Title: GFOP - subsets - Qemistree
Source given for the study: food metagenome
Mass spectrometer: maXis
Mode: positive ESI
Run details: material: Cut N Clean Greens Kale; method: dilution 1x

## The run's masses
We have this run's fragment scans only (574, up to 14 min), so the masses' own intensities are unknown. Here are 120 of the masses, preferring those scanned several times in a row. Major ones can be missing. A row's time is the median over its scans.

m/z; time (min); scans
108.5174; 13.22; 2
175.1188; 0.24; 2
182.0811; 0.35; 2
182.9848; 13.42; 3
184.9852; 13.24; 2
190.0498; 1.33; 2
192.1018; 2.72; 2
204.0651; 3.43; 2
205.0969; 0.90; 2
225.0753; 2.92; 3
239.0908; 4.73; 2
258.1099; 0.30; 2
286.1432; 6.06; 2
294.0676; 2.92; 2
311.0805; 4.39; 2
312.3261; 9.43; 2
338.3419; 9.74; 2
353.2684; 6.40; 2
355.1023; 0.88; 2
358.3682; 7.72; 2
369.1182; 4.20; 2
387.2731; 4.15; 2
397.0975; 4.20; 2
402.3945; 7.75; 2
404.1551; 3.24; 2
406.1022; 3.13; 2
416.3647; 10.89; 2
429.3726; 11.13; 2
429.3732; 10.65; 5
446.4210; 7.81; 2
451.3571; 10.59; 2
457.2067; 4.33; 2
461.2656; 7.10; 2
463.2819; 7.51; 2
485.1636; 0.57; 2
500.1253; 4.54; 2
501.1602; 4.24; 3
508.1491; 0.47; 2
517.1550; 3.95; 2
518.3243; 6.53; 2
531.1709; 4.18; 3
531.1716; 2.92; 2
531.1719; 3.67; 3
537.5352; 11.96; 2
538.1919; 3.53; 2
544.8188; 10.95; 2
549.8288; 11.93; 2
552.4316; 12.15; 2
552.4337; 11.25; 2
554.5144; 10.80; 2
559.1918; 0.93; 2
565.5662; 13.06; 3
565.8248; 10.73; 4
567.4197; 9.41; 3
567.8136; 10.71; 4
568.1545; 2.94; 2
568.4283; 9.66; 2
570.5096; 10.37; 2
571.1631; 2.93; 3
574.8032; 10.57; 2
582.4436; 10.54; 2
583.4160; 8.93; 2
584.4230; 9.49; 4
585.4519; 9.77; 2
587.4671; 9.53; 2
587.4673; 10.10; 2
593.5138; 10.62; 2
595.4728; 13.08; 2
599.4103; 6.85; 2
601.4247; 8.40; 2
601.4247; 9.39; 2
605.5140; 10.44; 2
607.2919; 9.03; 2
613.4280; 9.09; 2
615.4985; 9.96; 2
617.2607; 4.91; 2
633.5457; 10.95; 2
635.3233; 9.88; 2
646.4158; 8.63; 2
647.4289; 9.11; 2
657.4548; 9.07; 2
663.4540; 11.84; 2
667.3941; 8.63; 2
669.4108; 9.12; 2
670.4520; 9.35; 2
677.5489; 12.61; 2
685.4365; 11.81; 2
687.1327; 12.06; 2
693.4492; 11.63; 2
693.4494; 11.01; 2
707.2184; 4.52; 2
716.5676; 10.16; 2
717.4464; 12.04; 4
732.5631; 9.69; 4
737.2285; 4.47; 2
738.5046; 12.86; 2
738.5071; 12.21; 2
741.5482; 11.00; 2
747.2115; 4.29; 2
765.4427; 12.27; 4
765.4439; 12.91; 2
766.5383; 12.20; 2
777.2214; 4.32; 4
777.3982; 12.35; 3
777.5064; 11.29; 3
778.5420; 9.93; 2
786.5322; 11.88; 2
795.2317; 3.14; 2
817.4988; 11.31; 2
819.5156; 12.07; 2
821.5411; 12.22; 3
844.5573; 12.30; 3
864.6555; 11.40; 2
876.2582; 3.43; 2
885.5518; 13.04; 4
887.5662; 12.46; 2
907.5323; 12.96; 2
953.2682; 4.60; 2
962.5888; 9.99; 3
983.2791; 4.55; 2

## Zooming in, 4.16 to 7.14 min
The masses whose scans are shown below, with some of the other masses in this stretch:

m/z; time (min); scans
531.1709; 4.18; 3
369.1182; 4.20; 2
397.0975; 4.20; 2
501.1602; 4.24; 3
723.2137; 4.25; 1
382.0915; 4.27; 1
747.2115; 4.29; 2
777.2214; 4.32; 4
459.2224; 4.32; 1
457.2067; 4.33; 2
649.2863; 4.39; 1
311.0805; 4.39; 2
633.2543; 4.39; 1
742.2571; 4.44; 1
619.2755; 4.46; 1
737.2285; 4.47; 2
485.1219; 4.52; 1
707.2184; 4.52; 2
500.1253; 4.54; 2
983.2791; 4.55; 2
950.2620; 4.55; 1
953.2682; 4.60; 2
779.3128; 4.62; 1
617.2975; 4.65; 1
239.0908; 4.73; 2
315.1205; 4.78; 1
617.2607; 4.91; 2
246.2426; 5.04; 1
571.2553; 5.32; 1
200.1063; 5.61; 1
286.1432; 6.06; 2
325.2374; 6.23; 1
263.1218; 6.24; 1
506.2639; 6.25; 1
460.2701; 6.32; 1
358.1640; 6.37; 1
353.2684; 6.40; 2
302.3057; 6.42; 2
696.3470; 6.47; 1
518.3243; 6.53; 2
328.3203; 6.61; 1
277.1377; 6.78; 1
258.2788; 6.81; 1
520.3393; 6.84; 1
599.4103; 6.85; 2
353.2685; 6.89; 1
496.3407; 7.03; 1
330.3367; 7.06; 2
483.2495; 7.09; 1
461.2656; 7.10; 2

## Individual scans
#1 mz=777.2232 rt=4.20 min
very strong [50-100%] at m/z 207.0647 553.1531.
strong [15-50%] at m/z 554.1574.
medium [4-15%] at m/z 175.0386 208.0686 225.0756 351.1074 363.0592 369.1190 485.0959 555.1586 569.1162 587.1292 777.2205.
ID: Likely formula C34H42O19 ([M+Na]+, ion C34H42NaO19+). Class: Cinnamic acids and derivatives.
Peak assignments:
  175.0386: C10H7O3+
  207.0647: C11H11O4+
  225.0756: C11H13O5+
  351.1074: C17H19O8+
  369.1190: C17H21O9+
  485.0959: C13H25O19+
  777.2205: C34H42NaO19+ (precursor)
Candidates for C34H42O19 [M+Na]+, with the chance of each:
  1,2-Disinapoylgentiobiose, COc1cc(C=CC(=O)OC2OC(COC3OC(CO)C(O)C(O)C3O)C(O)C(O)C2OC(=O)C=Cc2cc(OC)c(O)c(OC)c2)cc(OC)c1O (0.21)
  Sibiricose A4, COc1cc(C=CC(=O)OC2C(CO)OC(OC3(CO)OC(CO)C(O)C3OC(=O)C=Cc3cc(OC)c(O)c(OC)c3)C(O)C2O)cc(OC)c1O (0.07)
  COc1cc(C=CC(=O)OCC2OC(OCC3OC(OC(=O)C=Cc4cc(OC)c(O)c(OC)c4)C(O)C(O)C3O)C(O)C(O)C2O)cc(OC)c1O (0.06)
  COc1cc(C=CC(=O)OC2OC(COC3OC(CO)C(O)C(O)C3O)C(OC(=O)C=Cc3cc(OC)c(O)c(OC)c3)C(O)C2O)cc(OC)c1O (0.04)
  3',6-Disinapoylsucrose, COc1cc(C=CC(=O)OCC2OC(OC3(CO)OC(CO)C(O)C3OC(=O)C=Cc3cc(OC)c(O)c(OC)c3)C(O)C(O)C2O)cc(OC)c1O (0.04)
  none of these (0.58)

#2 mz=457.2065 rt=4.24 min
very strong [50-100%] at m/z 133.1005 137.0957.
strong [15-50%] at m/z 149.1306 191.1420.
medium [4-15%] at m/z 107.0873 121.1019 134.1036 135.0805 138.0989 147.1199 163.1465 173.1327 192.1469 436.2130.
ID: Likely formula C22H32O10 ([M+H]+, ion C22H33O10+). A better scan would help confirm this.
Peak assignments:
  121.1019: C9H13+
  133.1005: C10H13+
  135.0805: C9H11O+
  137.0957: C9H13O+
  173.1327: C13H17+
  191.1420: C13H19O+
Candidates for C22H32O10 [M+H]+, with the chance of each:
  CC1=CC(=O)CC(C)(C)C1C=CC(C)OC1OC(COC(=O)CC(=O)O)C(O)C(O)C1O (in silico) (0.14)
  none of these (0.86)

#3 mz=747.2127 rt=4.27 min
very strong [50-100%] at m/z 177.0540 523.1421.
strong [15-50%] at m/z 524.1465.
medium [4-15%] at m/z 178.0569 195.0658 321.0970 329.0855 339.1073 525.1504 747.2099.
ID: Likely formula C33H40O18 ([M+Na]+, ion C33H40NaO18+). Class: Cinnamic acids and derivatives.
Peak assignments:
  177.0540: C10H9O3+
  195.0658: C10H11O4+
  321.0970: C16H17O7+
  339.1073: C16H19O8+
  747.2099: C33H40NaO18+ (precursor)
Candidates for C33H40O18 [M+Na]+, with the chance of each:
  2-Feruloyl-1-sinapoylgentiobiose, COc1cc(C=CC(=O)OC2C(OC(=O)C=Cc3cc(OC)c(O)c(OC)c3)OC(COC3OC(CO)C(O)C(O)C3O)C(O)C2O)ccc1O (0.14)
  none of these (0.86)

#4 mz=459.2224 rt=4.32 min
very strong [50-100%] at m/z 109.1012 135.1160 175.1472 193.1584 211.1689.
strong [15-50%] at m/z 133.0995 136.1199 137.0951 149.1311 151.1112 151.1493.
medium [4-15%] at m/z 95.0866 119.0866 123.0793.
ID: [M+H]+ of C22H34O10; a weak lead is CC1=CC(=O)CC(C)(C)C1CCC(C)OC1OC(COC(=O)CC(=O)O)C(O)C(O)C1O or something close to it. Class: Fatty Acyls.
Peak assignments:
  109.1012: C8H13+
  123.0793: C8H11O+
  135.1160: C10H15+
  137.0951: C9H13O+
  151.1112: C10H15O+
  175.1472: C13H19+
  193.1584: C13H21O+
  211.1689: C13H23O2+

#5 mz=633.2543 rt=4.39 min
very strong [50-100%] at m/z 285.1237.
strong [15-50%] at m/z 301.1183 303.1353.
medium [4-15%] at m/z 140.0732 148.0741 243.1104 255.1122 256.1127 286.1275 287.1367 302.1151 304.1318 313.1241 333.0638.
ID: Likely formula C33H36N4O9 ([M+H]+, ion C33H37N4O9+). Class: Tetrapyrroles and derivatives.
Peak assignments:
  148.0741: C7H8N4+•
  243.1104: C11H17NO5+•
  255.1122: C15H15N2O2+
  285.1237: C16H17N2O3+
  301.1183: C16H17N2O4+
  303.1353: C19H17N3O+•
  304.1318: C20H18NO2+
  313.1241: C10H21N2O9+

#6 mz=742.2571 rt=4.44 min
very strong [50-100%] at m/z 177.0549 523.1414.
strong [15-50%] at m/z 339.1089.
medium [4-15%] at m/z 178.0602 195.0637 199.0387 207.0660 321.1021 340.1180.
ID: [M+NH4]+ of C33H40O18; a weak lead is COc1cc(C=CC(=O)OC2OC(COC3OC(COC(=O)C=Cc4cc(OC)c(O)c(OC)c4)C(O)C(O)C3O)C(O)C(O)C2O)ccc1O or something close to it.
Peak assignments:
  177.0549: C10H9O3+
  199.0387: C12H7O3+
  207.0660: C11H11O4+
  321.1021: C9H21O12+
  339.1089: C19H17NO5+•
  340.1180: C19H18NO5+
  523.1414: C24H27O13+

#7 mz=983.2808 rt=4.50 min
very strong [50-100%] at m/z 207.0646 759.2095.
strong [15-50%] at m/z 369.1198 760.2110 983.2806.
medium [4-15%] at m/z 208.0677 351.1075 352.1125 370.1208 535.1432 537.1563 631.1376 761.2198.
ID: Likely formula C45H52O23 ([M+Na]+, ion C45H52NaO23+). Class: Cinnamic acids and derivatives.
Peak assignments:
  207.0646: C11H11O4+
  351.1075: C17H19O8+
  631.1376: C22H31O21+
  761.2198: C43H37O13+
  983.2806: C45H52NaO23+ (precursor)
Candidates for C45H52O23 [M+Na]+, with the chance of each:
  COc1cc(C=CC(=O)OC2OC(COC3OC(CO)C(O)C(O)C3OC(=O)C=Cc3cc(OC)c(O)c(OC)c3)C(O)C(O)C2OC(=O)C=Cc2cc(OC)c(O)c(OC)c2)cc(OC)c1O (0.45)
  none of these (0.55)

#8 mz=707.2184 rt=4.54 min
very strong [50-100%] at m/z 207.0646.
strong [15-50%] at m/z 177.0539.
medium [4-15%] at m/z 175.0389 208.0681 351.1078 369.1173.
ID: Ion formula C33H39O17+; adduct and structure open. Class: Cinnamic acids and derivatives.
Peak assignments:
  175.0389: C10H7O3+
  177.0539: C10H9O3+
  207.0646: C11H11O4+
  351.1078: C17H19O8+
  369.1173: C17H21O9+
Candidates for C33H40O18 [M+H-H2O]+, with the chance of each:
  2-Feruloyl-1-sinapoylgentiobiose, COc1cc(C=CC(=O)OC2C(OC(=O)C=Cc3cc(OC)c(O)c(OC)c3)OC(COC3OC(CO)C(O)C(O)C3O)C(O)C2O)ccc1O (0.06)
  Arillanin A, COc1cc(C=CC(=O)OC2C(O)C(CO)OC2(CO)OC2OC(COC(=O)C=Cc3cc(OC)c(O)c(OC)c3)C(O)C(O)C2O)ccc1O (0.04)
  COc1cc(C=CC(=O)OC2C(O)C(CO)OC(OC3(CO)OC(COC(=O)C=Cc4cc(OC)c(O)c(OC)c4)C(O)C3O)C2O)ccc1O (0.03)
  none of these (0.87)

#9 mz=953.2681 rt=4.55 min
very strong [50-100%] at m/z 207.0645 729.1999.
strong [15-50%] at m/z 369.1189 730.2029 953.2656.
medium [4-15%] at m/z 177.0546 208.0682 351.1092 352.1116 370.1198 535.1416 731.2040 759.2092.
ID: Likely formula C44H50O22 ([M+Na]+, ion C44H50NaO22+). Class: Cinnamic acids and derivatives.
Peak assignments:
  177.0546: C10H9O3+
  207.0645: C11H11O4+
  369.1189: C17H21O9+
  953.2656: C44H50NaO22+ (precursor)
Candidates for C44H50O22 [M+Na]+, with the chance of each:
  2-Feruloyl-1,2'-disinapoylgentiobiose, COc1cc(C=CC(=O)OC2C(OC(=O)C=Cc3cc(OC)c(O)c(OC)c3)OC(COC3OC(CO)C(O)C(O)C3OC(=O)C=Cc3cc(OC)c(O)c(OC)c3)C(O)C2O)ccc1O (0.21)
  COc1cc(C=CC(=O)OC2C(OC(=O)C=Cc3cc(OC)c(O)c(OC)c3)OC(COC3OC(COC(=O)C=Cc4cc(OC)c(O)c(OC)c4)C(O)C(O)C3O)C(O)C2O)ccc1O (in silico) (0.05)
  COc1cc(C=CC(=O)OC2C(OCC3OC(OC(=O)C=Cc4cc(OC)c(O)c(OC)c4)C(OC(=O)C=Cc4cc(OC)c(O)c(OC)c4)C(O)C3O)OC(CO)C(O)C2O)ccc1O (in silico) (0.04)
  none of these (0.70)

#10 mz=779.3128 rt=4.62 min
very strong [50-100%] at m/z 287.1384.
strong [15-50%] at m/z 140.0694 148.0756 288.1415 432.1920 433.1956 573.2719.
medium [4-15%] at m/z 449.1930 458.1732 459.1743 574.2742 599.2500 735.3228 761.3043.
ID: Best ion formula, uncertain: C39H47N4O13+. Class: Tetrapyrroles and derivatives.
Peak assignments:
  140.0694: C5H8N4O+•
  148.0756: C9H10NO+
  287.1384: C16H19N2O3+
  432.1920: C25H26N3O4+
  433.1956: C22H29N2O7+
  459.1743: C23H27N2O8+
  599.2500: C33H35N4O7+ (loss of C6H12O6)
  735.3228: C38H47N4O11+ (loss of CO2)
  761.3043: C39H45N4O12+ (loss of H2O)

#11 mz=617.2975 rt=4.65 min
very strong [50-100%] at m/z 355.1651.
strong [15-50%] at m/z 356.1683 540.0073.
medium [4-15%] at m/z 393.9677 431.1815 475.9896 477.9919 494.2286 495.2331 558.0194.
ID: Likely formula C34H40N4O7 ([M+H]+, ion C34H41N4O7+). Class: Tetrapyrroles and derivatives.
Peak assignments:
  355.1651: C20H23N2O4+
  431.1815: C22H27N2O7+ (loss of C12H14N2)
  494.2286: C27H32N3O6+ (loss of C7H9NO)

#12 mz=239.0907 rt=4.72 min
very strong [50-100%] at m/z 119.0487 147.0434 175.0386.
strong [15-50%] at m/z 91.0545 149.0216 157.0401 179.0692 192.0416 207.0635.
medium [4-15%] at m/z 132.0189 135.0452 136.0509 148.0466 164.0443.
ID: [M+H]+ of C12H14O5; best candidate, uncertain: Methyl sinapate, COC(=O)C=Cc1cc(OC)c(O)c(OC)c1. Class: Cinnamic acids and derivatives.
Peak assignments:
  91.0545: C7H7+ (loss of C5H8O5)
  119.0487: C8H7O+ (loss of C4H8O4)
  136.0509: C8H8O2+•
  147.0434: C9H7O2+ (loss of C3H8O3)
  175.0386: C10H7O3+
  179.0692: C10H11O3+ (loss of C2H4O2)
  192.0416: C10H8O4+•
Candidates for C12H14O5 [M+H]+, with the chance of each:
  Methyl sinapate, COC(=O)C=Cc1cc(OC)c(O)c(OC)c1 (0.57)
  methyl 5-hydroxy-4-methoxy-2-(1-methoxyethenyl)benzoate, C=C(OC)c1cc(OC)c(O)cc1C(=O)OC (0.10)
  none of these (0.33)

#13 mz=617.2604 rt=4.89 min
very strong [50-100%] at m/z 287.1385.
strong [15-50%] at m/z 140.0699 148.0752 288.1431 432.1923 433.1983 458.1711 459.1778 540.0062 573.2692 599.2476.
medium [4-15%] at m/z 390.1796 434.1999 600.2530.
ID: Likely formula C33H36N4O8 ([M+H]+, ion C33H37N4O8+).
Peak assignments:
  140.0699: C7H10NO2+
  148.0752: C9H10NO+
  287.1385: C16H19N2O3+
  390.1796: C23H24N3O3+
  432.1923: C25H26N3O4+ (loss of C8H11NO4)
  458.1711: C26H24N3O5+ (loss of C7H13NO3)
  573.2692: C32H37N4O6+ (loss of CO2)
  599.2476: C33H35N4O7+ (loss of H2O)

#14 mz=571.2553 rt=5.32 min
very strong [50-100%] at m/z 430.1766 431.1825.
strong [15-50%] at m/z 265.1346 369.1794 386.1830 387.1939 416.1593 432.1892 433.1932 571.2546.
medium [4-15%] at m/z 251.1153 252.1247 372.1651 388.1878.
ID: Best ion formula, uncertain: C32H35N4O6+. Class: Tetrapyrroles and derivatives.
Peak assignments:
  251.1153: C13H17NO4+•
  265.1346: C17H17N2O+
  369.1794: C21H25N2O4+
  386.1830: C21H26N2O5+•
  387.1939: C26H27O3+ (loss of C6H8N4O3)
  416.1593: C24H22N3O4+ (loss of C8H13NO2)
  430.1766: C25H24N3O4+ (loss of C7H11NO2)
  432.1892: C25H26N3O4+ (loss of C7H9NO2)
  571.2546: C32H35N4O6+ (precursor)

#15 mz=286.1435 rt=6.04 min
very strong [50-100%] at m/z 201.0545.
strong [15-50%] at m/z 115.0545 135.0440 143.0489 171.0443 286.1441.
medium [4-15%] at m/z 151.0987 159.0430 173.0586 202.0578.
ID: Neutral formula C17H19NO3 ([M+H]+); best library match Piperine, SMILES O=C(C=CC=Cc1ccc2c(c1)OCO2)N1CCCCC1. (Alkaloids and derivatives).
Peak assignments:
  115.0545: C9H7+ (loss of C8H13NO3)
  135.0440: C8H7O2+ (loss of C9H13NO)
  143.0489: C10H7O+ (loss of C7H13NO2)
  159.0430: C10H7O2+ (loss of C7H13NO)
  171.0443: C11H7O2+ (loss of C6H13NO)
  173.0586: C11H9O2+ (*C=CC=Cc1ccc2c(c1)OCO2)
  201.0545: C12H9O3+ (*C(=O)C=CC=Cc1ccc2c(c1)OCO2)
  286.1441: C17H20NO3+ (precursor)

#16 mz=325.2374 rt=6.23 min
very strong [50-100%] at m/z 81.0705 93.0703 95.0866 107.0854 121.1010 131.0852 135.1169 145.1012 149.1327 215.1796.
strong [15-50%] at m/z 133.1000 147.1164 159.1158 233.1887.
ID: Probably MG 16:3, C19H32O4, as [M+H]+.
Peak assignments:
  81.0705: C6H9+
  93.0703: C7H9+
  107.0854: C8H11+
  121.1010: C9H13+
  131.0852: C10H11+
  133.1000: C10H13+ (loss of C9H20O4)
  135.1169: C10H15+ (loss of C9H18O4)
  145.1012: C11H13+
  147.1164: C11H15+ (loss of C8H18O4)
  149.1327: C11H17+ (loss of C8H16O4)
  159.1158: C12H15+
  215.1796: C16H23+
  233.1887: C16H25O+ (loss of C3H8O3)

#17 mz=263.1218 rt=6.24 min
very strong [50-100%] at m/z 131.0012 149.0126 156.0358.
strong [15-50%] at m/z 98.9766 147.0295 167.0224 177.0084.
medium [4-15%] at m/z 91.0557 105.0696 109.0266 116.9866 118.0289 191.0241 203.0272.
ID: Small ions: 105.0696 C8H9+.

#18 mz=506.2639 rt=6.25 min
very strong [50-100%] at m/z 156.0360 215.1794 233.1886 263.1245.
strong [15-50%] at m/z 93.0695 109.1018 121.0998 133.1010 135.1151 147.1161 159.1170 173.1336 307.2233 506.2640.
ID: Small ions: 159.1170 C12H15+, 147.1161 C11H15+, 133.1010 C10H13+, 109.1018 C8H13+, 93.0695 C7H9+.

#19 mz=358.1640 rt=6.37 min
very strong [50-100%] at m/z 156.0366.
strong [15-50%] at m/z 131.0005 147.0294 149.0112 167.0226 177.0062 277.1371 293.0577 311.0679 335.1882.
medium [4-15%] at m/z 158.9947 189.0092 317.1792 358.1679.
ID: No confident match or formula.

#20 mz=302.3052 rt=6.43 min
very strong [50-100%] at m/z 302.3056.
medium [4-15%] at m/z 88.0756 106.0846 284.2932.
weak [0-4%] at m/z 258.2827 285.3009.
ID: Ion formula C18H40NO2+; adduct and structure open.
Peak assignments:
  284.2932: C18H38NO+ (loss of H2O)
  302.3056: C18H40NO2+ (precursor)

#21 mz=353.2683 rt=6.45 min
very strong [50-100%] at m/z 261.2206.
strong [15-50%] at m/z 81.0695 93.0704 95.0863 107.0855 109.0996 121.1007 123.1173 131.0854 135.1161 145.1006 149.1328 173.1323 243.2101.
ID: Ion formula C21H37O4+; adduct and structure open. Class: Fatty Acyls.
Peak assignments:
  81.0695: C6H9+
  93.0704: C7H9+
  95.0863: C7H11+
  107.0855: C8H11+
  121.1007: C9H13+
  123.1173: C9H15+
  131.0854: C10H11+
  135.1161: C10H15+
  145.1006: C11H13+
  149.1328: C11H17+
  173.1323: C13H17+
  243.2101: C18H27+
  261.2206: C18H29O+ (loss of C3H8O3)

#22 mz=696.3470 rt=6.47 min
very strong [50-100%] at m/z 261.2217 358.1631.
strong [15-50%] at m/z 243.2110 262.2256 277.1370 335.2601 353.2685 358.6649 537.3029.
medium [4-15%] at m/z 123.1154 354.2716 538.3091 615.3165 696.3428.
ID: Not annotated.

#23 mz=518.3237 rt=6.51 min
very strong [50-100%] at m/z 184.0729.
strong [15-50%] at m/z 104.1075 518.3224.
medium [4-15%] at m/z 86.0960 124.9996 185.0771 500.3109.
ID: Fragments are those of a lysophosphatidylcholine. Mass fits LPC 18:3, C26H48NO7P, as [M+H]+.
Peak assignments:
  86.0960: C5H12N+
  104.1075: C5H14NO+
  124.9996: C2H6O4P+
  184.0729: C5H15NO4P+
  500.3109: C26H47NO6P+ (loss of H2O)
  518.3224: C26H49NO7P+ (precursor)

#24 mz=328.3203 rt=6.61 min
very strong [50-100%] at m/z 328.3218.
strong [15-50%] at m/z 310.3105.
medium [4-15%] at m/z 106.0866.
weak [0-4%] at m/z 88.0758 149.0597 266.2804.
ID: Ion formula C20H42NO2+; adduct and structure open.
Peak assignments:
  88.0758: C4H10NO+
  106.0866: C4H12NO2+
  310.3105: C20H40NO+ (loss of H2O)
  328.3218: C20H42NO2+ (precursor)
Candidates for C20H41NO2 [M+H]+, with the chance of each:
  N,N-Dimethylsphingosine, CCCCCCCCCCCCCC=CC(O)C(CO)N(C)C (0.27)
  6-(tetradecylamino)hexanoic acid, CCCCCCCCCCCCCCNCCCCCC(=O)O (0.04)
  NAE 18:0, CCCCCCCCCCCCCCCCCC(=O)NCCO (0.03)
  none of these (0.66)

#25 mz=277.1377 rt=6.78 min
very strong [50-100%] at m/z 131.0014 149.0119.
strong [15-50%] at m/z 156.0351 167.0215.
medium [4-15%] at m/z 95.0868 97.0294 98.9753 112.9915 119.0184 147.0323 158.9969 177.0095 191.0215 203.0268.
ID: Reads as calcium adduct ion (CaC11H27NO2S+).

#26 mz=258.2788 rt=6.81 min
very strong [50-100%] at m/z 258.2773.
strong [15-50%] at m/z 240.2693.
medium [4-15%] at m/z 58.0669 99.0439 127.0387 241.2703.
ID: Ion formula C16H36NO+; adduct and structure open.

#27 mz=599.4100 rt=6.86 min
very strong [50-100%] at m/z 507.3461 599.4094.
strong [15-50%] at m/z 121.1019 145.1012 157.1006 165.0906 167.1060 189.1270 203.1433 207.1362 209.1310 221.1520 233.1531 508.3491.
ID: Ion formula C40H55O4+; adduct and structure open. Class: Prenol lipids.
Peak assignments:
  121.1019: C9H13+
  145.1012: C11H13+
  157.1006: C12H13+
  165.0906: C10H13O2+
  167.1060: C10H15O2+
  189.1270: C13H17O+
  203.1433: C14H19O+
  209.1310: C16H17+
  233.1531: C15H21O2+
  507.3461: C33H47O4+ (loss of C7H8)
  599.4094: C40H55O4+ (precursor)

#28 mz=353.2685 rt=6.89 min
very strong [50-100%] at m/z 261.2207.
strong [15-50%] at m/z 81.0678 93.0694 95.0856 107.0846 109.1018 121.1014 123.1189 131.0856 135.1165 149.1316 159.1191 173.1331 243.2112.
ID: Ion formula C21H37O4+; adduct and structure open. Class: Fatty Acyls.
Peak assignments:
  93.0694: C7H9+
  95.0856: C7H11+
  107.0846: C8H11+
  109.1018: C8H13+
  121.1014: C9H13+
  131.0856: C10H11+
  135.1165: C10H15+
  149.1316: C11H17+
  173.1331: C13H17+
  243.2112: C18H27+
  261.2207: C18H29O+ (loss of C3H8O3)

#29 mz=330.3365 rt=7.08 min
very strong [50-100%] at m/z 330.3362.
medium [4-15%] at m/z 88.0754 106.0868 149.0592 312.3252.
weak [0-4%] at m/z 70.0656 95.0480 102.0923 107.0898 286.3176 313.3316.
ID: Ion formula C20H44NO2+; adduct and structure open.
Peak assignments:
  312.3252: C20H42NO+ (loss of H2O)
  330.3362: C20H44NO2+ (precursor)

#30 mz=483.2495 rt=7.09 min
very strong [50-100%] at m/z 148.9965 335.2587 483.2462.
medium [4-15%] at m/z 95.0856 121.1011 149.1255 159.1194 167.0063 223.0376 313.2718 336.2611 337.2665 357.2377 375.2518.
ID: Likely formula C23H41O7P ([M+Na]+, ion C23H41NaO7P+). Class: Glycerophospholipids.
Peak assignments:
  95.0856: C7H11+
  121.1011: C9H13+
  148.9965: C2H7NaO4P+
  313.2718: C19H37O3+ (loss of C4H4NaO4P)
  335.2587: C21H35O3+ (loss of C2H6NaO4P)
  483.2462: C23H41NaO7P+ (precursor)
Candidates for C23H41O7P [M+Na]+, with the chance of each:
  CCC=CCC=CCC=CCCCCCCCC(=O)OCC(O)COP(=O)(O)OCC (0.43)
  CCC=CCC=CCC=CCCCCCCCC(=O)OC(CO)COP(=O)(O)OCC (in silico) (0.03)
  none of these (0.54)

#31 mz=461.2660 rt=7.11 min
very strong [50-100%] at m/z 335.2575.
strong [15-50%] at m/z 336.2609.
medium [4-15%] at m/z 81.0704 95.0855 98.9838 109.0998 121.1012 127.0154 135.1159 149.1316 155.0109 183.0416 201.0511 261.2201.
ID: Likely formula C23H41O7P ([M+H]+, ion C23H42O7P+). Class: Glycerophospholipids.
Peak assignments:
  81.0704: C6H9+
  95.0855: C7H11+
  98.9838: H4O4P+
  121.1012: C9H13+
  127.0154: C2H8O4P+
  135.1159: C10H15+
  149.1316: C11H17+
  155.0109: C3H8O5P+
  183.0416: C5H12O5P+
  201.0511: C5H14O6P+
  261.2201: C18H29O+
  335.2575: C21H35O3+ (loss of C2H7O4P)
Candidates for C23H41O7P [M+H]+, with the chance of each:
  CCC=CCC=CCC=CCCCCCCCC(=O)OCC(O)COP(=O)(O)OCC (0.44)
  CCC=CCC=CCC=CCCCCCCCC(=O)OC(CO)COP(=O)(O)OCC (in silico) (0.04)
  none of these (0.52)

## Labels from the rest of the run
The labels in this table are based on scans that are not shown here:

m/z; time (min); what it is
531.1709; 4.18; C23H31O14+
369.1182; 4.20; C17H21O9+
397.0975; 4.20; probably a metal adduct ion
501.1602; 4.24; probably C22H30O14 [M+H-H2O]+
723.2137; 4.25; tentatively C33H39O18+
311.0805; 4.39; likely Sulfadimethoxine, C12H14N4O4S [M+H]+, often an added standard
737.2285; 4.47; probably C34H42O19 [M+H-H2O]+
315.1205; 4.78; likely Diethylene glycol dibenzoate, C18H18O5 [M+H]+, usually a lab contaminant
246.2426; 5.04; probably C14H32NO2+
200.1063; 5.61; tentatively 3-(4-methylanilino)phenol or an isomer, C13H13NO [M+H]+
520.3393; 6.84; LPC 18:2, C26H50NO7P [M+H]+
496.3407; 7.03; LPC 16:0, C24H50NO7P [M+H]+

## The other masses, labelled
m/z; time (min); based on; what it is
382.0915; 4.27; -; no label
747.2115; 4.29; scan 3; probably C33H40O18 [M+Na]+
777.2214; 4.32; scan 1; probably C34H42O19 [M+Na]+
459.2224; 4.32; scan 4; tentatively CC1=CC(=O)CC(C)(C)C1CCC(C)OC1OC(COC(=O)CC(=O)O)C(O)C(O)C1O or an isomer, C22H34O10 [M+H]+
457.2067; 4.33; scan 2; probably C22H32O10 [M+H]+
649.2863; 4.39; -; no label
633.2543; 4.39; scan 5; probably C33H36N4O9 [M+H]+
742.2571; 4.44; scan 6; tentatively COc1cc(C=CC(=O)OC2OC(COC3OC(COC(=O)C=Cc4cc(OC)c(O)c(OC)c4)C(O)C(O)C3O)C(O)C(O)C2O)ccc1O or an isomer, C33H40O18 [M+NH4]+
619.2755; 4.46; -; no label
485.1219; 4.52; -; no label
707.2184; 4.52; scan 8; C33H39O17+
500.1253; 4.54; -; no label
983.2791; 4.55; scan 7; probably C45H52O23 [M+Na]+
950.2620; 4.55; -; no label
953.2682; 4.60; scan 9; probably C44H50O22 [M+Na]+
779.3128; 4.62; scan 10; tentatively C39H47N4O13+
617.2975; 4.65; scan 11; probably C34H40N4O7 [M+H]+
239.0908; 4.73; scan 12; tentatively Methyl sinapate, C12H14O5 [M+H]+
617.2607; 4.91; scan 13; probably C33H36N4O8 [M+H]+
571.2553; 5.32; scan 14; tentatively C32H35N4O6+
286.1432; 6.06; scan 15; putatively Piperine, C17H19NO3 [M+H]+
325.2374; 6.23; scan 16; likely MG 16:3, C19H32O4 [M+H]+
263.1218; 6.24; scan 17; no label
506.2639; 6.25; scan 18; no label
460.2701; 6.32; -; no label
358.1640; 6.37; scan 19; no label
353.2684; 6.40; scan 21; C21H37O4+
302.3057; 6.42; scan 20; C18H40NO2+
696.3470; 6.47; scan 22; no label
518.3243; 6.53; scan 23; LPC 18:3, C26H48NO7P [M+H]+
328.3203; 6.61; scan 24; C20H42NO2+
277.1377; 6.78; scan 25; probably a calcium adduct ion
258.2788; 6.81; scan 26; probably C16H36NO+
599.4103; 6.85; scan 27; C40H55O4+
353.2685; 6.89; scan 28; C21H37O4+
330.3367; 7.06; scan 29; C20H44NO2+
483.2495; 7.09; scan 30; probably C23H41O7P [M+Na]+
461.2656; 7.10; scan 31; probably C23H41O7P [M+H]+